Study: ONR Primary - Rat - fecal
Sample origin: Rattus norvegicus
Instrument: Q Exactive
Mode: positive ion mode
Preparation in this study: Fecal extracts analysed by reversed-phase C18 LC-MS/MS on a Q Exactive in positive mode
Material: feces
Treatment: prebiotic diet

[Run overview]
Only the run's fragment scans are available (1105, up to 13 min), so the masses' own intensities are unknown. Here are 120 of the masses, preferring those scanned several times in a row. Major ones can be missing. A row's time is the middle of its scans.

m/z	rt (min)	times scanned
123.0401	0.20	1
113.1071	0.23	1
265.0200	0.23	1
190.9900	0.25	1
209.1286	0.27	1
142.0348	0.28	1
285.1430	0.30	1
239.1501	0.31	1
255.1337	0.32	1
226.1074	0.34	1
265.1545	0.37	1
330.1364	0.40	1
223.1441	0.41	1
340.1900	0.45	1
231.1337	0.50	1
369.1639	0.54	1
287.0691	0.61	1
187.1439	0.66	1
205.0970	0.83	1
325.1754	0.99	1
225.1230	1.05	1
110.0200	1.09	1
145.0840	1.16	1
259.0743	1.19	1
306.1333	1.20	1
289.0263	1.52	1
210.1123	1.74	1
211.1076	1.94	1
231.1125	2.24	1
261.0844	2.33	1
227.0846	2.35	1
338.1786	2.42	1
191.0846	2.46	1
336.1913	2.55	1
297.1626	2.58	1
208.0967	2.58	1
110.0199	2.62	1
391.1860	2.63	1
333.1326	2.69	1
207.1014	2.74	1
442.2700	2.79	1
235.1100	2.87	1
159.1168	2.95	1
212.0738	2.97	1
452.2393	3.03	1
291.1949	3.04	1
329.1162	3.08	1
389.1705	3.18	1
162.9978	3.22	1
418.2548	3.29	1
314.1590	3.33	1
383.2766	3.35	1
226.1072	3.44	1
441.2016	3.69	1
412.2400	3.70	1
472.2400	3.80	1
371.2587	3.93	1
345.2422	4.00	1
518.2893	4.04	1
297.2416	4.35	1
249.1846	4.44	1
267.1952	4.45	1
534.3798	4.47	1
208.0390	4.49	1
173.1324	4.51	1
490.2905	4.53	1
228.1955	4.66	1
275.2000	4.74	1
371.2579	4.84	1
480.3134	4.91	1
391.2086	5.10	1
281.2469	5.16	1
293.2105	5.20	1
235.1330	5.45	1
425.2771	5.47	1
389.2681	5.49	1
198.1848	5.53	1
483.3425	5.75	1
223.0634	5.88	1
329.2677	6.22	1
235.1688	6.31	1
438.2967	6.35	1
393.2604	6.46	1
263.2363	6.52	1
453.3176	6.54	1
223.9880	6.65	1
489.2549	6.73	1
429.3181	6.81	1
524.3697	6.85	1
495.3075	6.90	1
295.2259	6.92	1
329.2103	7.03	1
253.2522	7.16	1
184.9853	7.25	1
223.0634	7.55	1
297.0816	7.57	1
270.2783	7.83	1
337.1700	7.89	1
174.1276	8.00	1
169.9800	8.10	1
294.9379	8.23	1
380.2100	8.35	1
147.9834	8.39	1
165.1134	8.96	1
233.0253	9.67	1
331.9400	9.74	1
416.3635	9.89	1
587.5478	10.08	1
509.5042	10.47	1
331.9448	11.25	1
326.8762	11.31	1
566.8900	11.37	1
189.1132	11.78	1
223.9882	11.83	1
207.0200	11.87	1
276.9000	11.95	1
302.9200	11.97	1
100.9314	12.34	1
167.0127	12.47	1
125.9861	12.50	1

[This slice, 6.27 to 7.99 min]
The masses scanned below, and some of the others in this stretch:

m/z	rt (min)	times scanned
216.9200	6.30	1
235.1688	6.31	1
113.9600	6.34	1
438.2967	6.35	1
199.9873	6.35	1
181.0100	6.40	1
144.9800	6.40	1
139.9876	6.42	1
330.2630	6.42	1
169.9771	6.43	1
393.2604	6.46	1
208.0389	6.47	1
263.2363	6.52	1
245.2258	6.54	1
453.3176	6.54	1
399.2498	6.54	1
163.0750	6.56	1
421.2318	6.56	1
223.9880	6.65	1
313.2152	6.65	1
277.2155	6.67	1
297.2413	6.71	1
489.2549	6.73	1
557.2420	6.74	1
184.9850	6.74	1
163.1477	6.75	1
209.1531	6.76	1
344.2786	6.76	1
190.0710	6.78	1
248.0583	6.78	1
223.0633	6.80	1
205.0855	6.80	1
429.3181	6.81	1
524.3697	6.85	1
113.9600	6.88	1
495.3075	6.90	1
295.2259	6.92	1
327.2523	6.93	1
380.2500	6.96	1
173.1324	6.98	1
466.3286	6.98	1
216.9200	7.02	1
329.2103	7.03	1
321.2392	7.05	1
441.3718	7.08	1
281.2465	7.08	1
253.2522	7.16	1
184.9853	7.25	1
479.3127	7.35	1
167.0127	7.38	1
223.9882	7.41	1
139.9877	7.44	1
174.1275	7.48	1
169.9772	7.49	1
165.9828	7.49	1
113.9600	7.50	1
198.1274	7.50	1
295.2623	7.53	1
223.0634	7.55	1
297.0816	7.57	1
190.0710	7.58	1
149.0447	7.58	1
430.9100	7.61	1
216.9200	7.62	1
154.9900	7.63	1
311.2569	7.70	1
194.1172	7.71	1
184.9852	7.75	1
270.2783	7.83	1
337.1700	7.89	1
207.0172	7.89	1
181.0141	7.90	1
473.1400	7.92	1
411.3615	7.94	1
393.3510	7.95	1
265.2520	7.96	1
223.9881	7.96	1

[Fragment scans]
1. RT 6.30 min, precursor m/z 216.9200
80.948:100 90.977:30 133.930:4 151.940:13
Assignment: Reads as inorganic or metal-containing ion.

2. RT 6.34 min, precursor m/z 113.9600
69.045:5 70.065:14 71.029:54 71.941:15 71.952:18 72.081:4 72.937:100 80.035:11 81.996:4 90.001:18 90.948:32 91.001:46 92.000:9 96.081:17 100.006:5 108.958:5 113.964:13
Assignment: No confident match or formula.

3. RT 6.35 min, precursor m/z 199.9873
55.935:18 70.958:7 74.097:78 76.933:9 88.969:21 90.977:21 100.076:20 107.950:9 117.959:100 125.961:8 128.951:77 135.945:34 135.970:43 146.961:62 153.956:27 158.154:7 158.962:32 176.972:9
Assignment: Reads as inorganic or metal-containing ion.

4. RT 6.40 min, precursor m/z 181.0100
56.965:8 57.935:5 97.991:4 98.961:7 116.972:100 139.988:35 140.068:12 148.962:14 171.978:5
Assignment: Reads as inorganic or metal-containing ion.

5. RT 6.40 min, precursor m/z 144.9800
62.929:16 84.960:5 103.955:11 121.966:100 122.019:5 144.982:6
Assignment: Reads as inorganic or metal-containing ion.

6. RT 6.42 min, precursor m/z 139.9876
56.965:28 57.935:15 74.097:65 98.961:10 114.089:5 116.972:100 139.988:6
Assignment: Reads as inorganic or metal-containing ion.

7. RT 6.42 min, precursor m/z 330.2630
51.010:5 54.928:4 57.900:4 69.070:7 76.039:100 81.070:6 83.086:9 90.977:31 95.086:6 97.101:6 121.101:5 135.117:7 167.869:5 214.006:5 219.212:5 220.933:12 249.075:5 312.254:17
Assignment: [M+H]+ of C18H35NO4; a weak lead is 3-hydroxyhexadecanoyl glycine, CCCCCCCCCCCCCC(O)CC(=O)NCC(=O)O or something close to it.
Assigned peaks: 312.254 C18H34NO3+ (H2O lost) | 135.117 C10H15+ | 121.101 C9H13+ | 97.101 C7H13+ | 95.086 C7H11+ | 83.086 C6H11+ | 81.070 C6H9+ | 76.039 C2H6NO2+ | 69.070 C5H9+

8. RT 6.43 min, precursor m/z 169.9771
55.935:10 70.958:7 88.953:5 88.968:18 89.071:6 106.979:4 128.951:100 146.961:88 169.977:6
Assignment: Reads as inorganic or metal-containing ion.

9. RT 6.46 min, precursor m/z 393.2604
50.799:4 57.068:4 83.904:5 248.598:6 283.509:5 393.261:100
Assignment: Composition C21H38NaO5+; not identified further. Another ion of the same compound would help confirm this.

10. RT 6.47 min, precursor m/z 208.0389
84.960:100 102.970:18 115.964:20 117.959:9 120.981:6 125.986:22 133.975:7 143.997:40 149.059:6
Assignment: Reads as calcium adduct ion (CaC7H10N3O2+).

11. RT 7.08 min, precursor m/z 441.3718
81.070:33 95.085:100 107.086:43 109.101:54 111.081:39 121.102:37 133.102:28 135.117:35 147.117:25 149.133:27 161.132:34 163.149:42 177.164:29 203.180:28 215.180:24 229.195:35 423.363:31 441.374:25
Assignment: Likely formula C30H48O2 ([M+H]+, ion C30H49O2+). Class: Prenol lipids.
Structure candidates, most likely first: Soyaspongenol C, CC1(C)C=CC2(C)CCC3(C)C(=CCC4C5(C)CCC(O)C(C)(CO)C5CCC43C)C2C1 as [M+H]+: 0.29 | soyasapogenol B, CC1(C)CC(O)C2(C)CCC3(C)C(=CCC4C5(C)CCC(O)C(C)(CO)C5CCC43C)C2C1 as [M+H-H2O]+: 0.08 | CC1C(=O)CCC2C1(C)CCC1C2(C)CCC2(C)C3CC(C)(CO)CCC3(CO)CCC12C as [M+H-H2O]+: 0.03 | not listed: 0.60
Assigned peaks: 441.374 precursor | 423.363 C30H47O+ (H2O lost) | 229.195 C17H25+ | 215.180 C16H23+ | 203.180 C15H23+ | 177.164 C13H21+ | 163.149 C12H19+ | 161.132 C12H17+ | 149.133 C11H17+ | 147.117 C11H15+ | 135.117 C10H15+ | 133.102 C10H13+ | 121.102 C9H13+ | 111.081 C7H11O+ | 109.101 C8H13+ | 107.086 C8H11+ | 95.085 C7H11+ | 81.070 C6H9+

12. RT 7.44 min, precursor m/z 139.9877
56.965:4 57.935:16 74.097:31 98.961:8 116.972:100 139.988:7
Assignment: Reads as inorganic or metal-containing ion. A better scan would help confirm this.

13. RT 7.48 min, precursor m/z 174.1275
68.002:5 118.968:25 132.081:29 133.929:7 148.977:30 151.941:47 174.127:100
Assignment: Best ion formula, uncertain: C12H16N+. A better scan would help confirm this.

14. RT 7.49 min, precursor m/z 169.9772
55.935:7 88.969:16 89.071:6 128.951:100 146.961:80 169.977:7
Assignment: Reads as inorganic or metal-containing ion.

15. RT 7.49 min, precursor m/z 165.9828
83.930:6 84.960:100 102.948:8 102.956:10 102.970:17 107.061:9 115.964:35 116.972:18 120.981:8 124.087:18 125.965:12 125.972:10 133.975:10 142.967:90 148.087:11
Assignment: Reads as inorganic or metal-containing ion.

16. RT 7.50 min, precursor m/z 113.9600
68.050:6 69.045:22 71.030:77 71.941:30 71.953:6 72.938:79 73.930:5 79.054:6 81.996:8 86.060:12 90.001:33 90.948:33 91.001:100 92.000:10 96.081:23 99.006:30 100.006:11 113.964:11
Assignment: Reads as inorganic or metal-containing ion. A better scan would help confirm this.

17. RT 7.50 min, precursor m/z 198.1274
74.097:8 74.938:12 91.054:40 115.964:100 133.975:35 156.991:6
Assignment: Composition C14H16N+; not identified further. Much of the strong signal is not assigned to this ion.

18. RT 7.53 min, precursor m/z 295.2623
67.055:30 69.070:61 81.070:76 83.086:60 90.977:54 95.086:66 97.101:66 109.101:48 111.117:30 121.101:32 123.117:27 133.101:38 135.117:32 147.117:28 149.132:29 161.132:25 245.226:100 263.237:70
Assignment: A weak lead: FA 18:1;O methyl ester, C19H36O3, [M+H-H2O]+.
Assigned peaks: 263.237 C18H31O+ (CH4O lost) | 245.226 C18H29+ | 161.132 C12H17+ | 149.132 C11H17+ | 147.117 C11H15+ | 135.117 C10H15+ | 133.101 C10H13+ | 123.117 C9H15+ | 121.101 C9H13+ | 111.117 C8H15+ | 109.101 C8H13+ | 97.101 C7H13+ | 95.086 C7H11+ | 83.086 C6H11+ | 81.070 C6H9+ | 69.070 C5H9+ | 67.055 C5H7+

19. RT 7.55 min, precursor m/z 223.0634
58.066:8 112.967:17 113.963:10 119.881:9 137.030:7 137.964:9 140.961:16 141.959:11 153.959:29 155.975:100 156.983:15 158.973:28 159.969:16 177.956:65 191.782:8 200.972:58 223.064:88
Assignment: Reads as inorganic or metal-containing ion. A better scan would help confirm this.

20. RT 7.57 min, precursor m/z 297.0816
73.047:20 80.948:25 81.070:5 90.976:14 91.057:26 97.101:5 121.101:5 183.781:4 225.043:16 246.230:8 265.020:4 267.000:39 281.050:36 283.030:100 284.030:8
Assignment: Reads as iron adduct ion (FeC10H25O4S+).

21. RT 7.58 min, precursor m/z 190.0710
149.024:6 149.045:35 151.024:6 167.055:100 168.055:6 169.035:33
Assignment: Reads as siloxane background ion.

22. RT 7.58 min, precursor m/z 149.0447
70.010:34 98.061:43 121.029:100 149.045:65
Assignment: Best ion formula, uncertain: C5H9O5+.

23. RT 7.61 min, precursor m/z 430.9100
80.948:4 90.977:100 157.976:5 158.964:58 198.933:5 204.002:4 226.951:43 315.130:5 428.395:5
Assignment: Reads as salt cluster ion.

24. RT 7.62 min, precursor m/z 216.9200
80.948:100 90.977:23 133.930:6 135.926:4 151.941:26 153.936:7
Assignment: Reads as inorganic or metal-containing ion.

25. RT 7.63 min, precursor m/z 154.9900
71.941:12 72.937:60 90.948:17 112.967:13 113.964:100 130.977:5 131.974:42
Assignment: Reads as inorganic or metal-containing ion.

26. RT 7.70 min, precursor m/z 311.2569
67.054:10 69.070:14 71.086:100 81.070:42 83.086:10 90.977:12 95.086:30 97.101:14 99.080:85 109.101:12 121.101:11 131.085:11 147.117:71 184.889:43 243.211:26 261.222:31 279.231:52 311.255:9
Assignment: A weak lead: FA 18:2;O methyl ester, C19H34O3, [M+H]+.
Assigned peaks: 311.255 precursor | 279.231 C18H31O2+ (CH4O lost) | 261.222 C18H29O+ | 243.211 C18H27+ | 147.117 C11H15+ | 131.085 C10H11+ | 121.101 C9H13+ | 109.101 C8H13+ | 99.080 C6H11O+ | 97.101 C7H13+ | 95.086 C7H11+ | 83.086 C6H11+ | 81.070 C6H9+ | 71.086 C5H11+ | 69.070 C5H9+ | 67.054 C5H7+

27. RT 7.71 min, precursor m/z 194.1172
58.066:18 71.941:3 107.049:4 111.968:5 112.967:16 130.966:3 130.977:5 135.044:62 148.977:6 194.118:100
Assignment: Likely formula C11H16NO2 ([M]+, ion C11H16NO2+).
Structure candidates for C11H16NO2 [M]+, most likely first: (4-carboxyphenyl)methyl-trimethylazanium, C[N+](C)(C)Cc1ccc(C(=O)O)cc1: 0.53 | not listed: 0.47
Assigned peaks: 194.118 precursor | 135.044 C8H7O2+ (C3H9N lost) | 107.049 C7H7O+ (C4H9NO lost) | 58.066 C3H8N+

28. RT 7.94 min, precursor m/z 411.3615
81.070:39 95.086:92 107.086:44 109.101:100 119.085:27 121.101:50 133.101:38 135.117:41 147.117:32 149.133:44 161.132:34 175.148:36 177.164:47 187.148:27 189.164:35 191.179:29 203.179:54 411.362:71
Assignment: Level 3: related to the [M+H-H2O]+ ion of 24(S)-hydroxycholesterol, CC(C)C(O)CCC(C)C1CCC2C3CC=C4CC(O)CCC4(C)C3CCC12C, with +C2H2 (+26.0157 Da). 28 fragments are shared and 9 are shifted. That gives C29H47O+. Most simply C2H2 more (two carbons and a double bond), position undetermined. Treat the relationship as a lead only.
Assigned peaks: 411.362 precursor | 203.179 C15H23+ | 191.179 C14H23+ | 189.164 C14H21+ | 187.148 C14H19+ | 177.164 C13H21+ | 175.148 C13H19+ | 161.132 C12H17+ | 149.133 C11H17+ | 147.117 C11H15+ | 135.117 C10H15+ | 133.101 C10H13+ | 121.101 C9H13+ | 119.085 C9H11+ | 109.101 C8H13+ | 107.086 C8H11+ | 95.086 C7H11+ | 81.070 C6H9+

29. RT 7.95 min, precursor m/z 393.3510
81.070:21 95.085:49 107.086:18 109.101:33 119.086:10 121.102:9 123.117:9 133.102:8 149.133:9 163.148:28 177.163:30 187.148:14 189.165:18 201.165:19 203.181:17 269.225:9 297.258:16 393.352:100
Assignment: Composition C29H45+; not identified further.
Assigned peaks: 393.352 precursor | 297.258 C22H33+ (C7H12 lost) | 203.181 C15H23+ | 201.165 C15H21+ | 189.165 C14H21+ | 187.148 C14H19+ | 177.163 C13H21+ | 163.148 C12H19+ | 149.133 C11H17+ | 133.102 C10H13+ | 123.117 C9H15+ | 121.102 C9H13+ | 119.086 C9H11+ | 109.101 C8H13+ | 107.086 C8H11+ | 95.085 C7H11+ | 81.070 C6H9+

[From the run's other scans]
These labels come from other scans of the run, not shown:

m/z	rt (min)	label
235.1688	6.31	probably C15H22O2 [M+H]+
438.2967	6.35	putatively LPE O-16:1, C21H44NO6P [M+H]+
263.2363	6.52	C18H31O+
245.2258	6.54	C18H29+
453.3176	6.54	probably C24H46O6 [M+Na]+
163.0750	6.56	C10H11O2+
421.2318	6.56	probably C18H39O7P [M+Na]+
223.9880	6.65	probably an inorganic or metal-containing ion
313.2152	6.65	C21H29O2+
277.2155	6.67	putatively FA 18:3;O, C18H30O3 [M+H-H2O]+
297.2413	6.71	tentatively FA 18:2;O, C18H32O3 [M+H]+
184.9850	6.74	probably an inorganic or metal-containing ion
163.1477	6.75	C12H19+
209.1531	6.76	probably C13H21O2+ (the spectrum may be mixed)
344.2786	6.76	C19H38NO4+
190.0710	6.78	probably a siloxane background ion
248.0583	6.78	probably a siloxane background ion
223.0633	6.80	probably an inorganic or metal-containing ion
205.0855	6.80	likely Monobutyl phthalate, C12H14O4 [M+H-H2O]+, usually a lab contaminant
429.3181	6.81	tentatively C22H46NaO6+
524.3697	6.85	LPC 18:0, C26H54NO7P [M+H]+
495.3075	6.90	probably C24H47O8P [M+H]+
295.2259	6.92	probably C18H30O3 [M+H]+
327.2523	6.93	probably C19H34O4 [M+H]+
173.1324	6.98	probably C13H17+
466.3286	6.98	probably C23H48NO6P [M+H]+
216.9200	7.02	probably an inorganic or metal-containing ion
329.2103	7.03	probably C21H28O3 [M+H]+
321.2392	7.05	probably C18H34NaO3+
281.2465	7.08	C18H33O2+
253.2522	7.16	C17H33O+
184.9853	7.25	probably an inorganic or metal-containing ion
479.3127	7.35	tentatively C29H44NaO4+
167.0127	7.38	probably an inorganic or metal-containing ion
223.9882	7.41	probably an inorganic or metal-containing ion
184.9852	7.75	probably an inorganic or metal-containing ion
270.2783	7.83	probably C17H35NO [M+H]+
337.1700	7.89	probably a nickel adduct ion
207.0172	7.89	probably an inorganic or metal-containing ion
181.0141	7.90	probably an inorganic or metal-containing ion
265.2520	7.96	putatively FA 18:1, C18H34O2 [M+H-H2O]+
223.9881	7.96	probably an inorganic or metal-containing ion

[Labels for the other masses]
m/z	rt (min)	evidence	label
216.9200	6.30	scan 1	probably an inorganic or metal-containing ion
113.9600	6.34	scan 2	no label
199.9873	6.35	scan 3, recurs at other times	probably an inorganic or metal-containing ion (perhaps background, or a peak's tail)
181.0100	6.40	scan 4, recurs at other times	probably an inorganic or metal-containing ion (perhaps background, or a peak's tail)
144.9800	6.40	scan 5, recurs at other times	probably an inorganic or metal-containing ion (perhaps background, or a peak's tail)
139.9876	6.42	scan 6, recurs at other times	probably an inorganic or metal-containing ion (perhaps background, or a peak's tail)
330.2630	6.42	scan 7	tentatively 3-hydroxyhexadecanoyl glycine or an isomer, C18H35NO4 [M+H]+
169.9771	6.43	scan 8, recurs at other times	probably an inorganic or metal-containing ion (perhaps background, or a peak's tail)
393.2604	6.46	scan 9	probably C21H38NaO5+
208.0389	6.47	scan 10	probably a calcium adduct ion
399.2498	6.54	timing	probably [M+H]+ of the molecule that gives 421.2318 (C18H39O7P)
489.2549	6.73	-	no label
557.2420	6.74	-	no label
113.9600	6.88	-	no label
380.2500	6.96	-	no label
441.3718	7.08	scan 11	probably C30H48O2 [M+H]+
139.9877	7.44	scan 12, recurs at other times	probably an inorganic or metal-containing ion (perhaps background, or a peak's tail)
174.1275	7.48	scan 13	tentatively C12H16N+
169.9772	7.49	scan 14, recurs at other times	probably an inorganic or metal-containing ion (perhaps background, or a peak's tail)
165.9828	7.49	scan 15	probably an inorganic or metal-containing ion
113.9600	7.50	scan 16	probably an inorganic or metal-containing ion
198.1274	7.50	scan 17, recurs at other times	probably C14H16N+ (the spectrum may be mixed) (perhaps background, or a peak's tail)
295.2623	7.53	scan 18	tentatively FA 18:1;O methyl ester, C19H36O3 [M+H-H2O]+
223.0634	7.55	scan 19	probably an inorganic or metal-containing ion
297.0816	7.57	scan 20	probably an iron adduct ion
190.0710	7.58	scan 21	probably a siloxane background ion
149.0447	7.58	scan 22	tentatively C5H9O5+
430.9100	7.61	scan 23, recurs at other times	probably a salt cluster ion (perhaps background, or a peak's tail)
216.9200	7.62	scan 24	probably an inorganic or metal-containing ion
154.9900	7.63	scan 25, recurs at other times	probably an inorganic or metal-containing ion (perhaps background, or a peak's tail)
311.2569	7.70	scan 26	tentatively FA 18:2;O methyl ester, C19H34O3 [M+H]+
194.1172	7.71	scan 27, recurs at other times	probably C11H16NO2 [M]+ (perhaps background, or a peak's tail)
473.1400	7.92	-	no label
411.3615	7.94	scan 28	C29H47O+
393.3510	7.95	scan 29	C29H45+

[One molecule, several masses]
- At 6.56 min, 2 masses probably come from one molecule, C18H39O7P: 421.2318 [M+Na]+ and 399.2498 [M+H]+.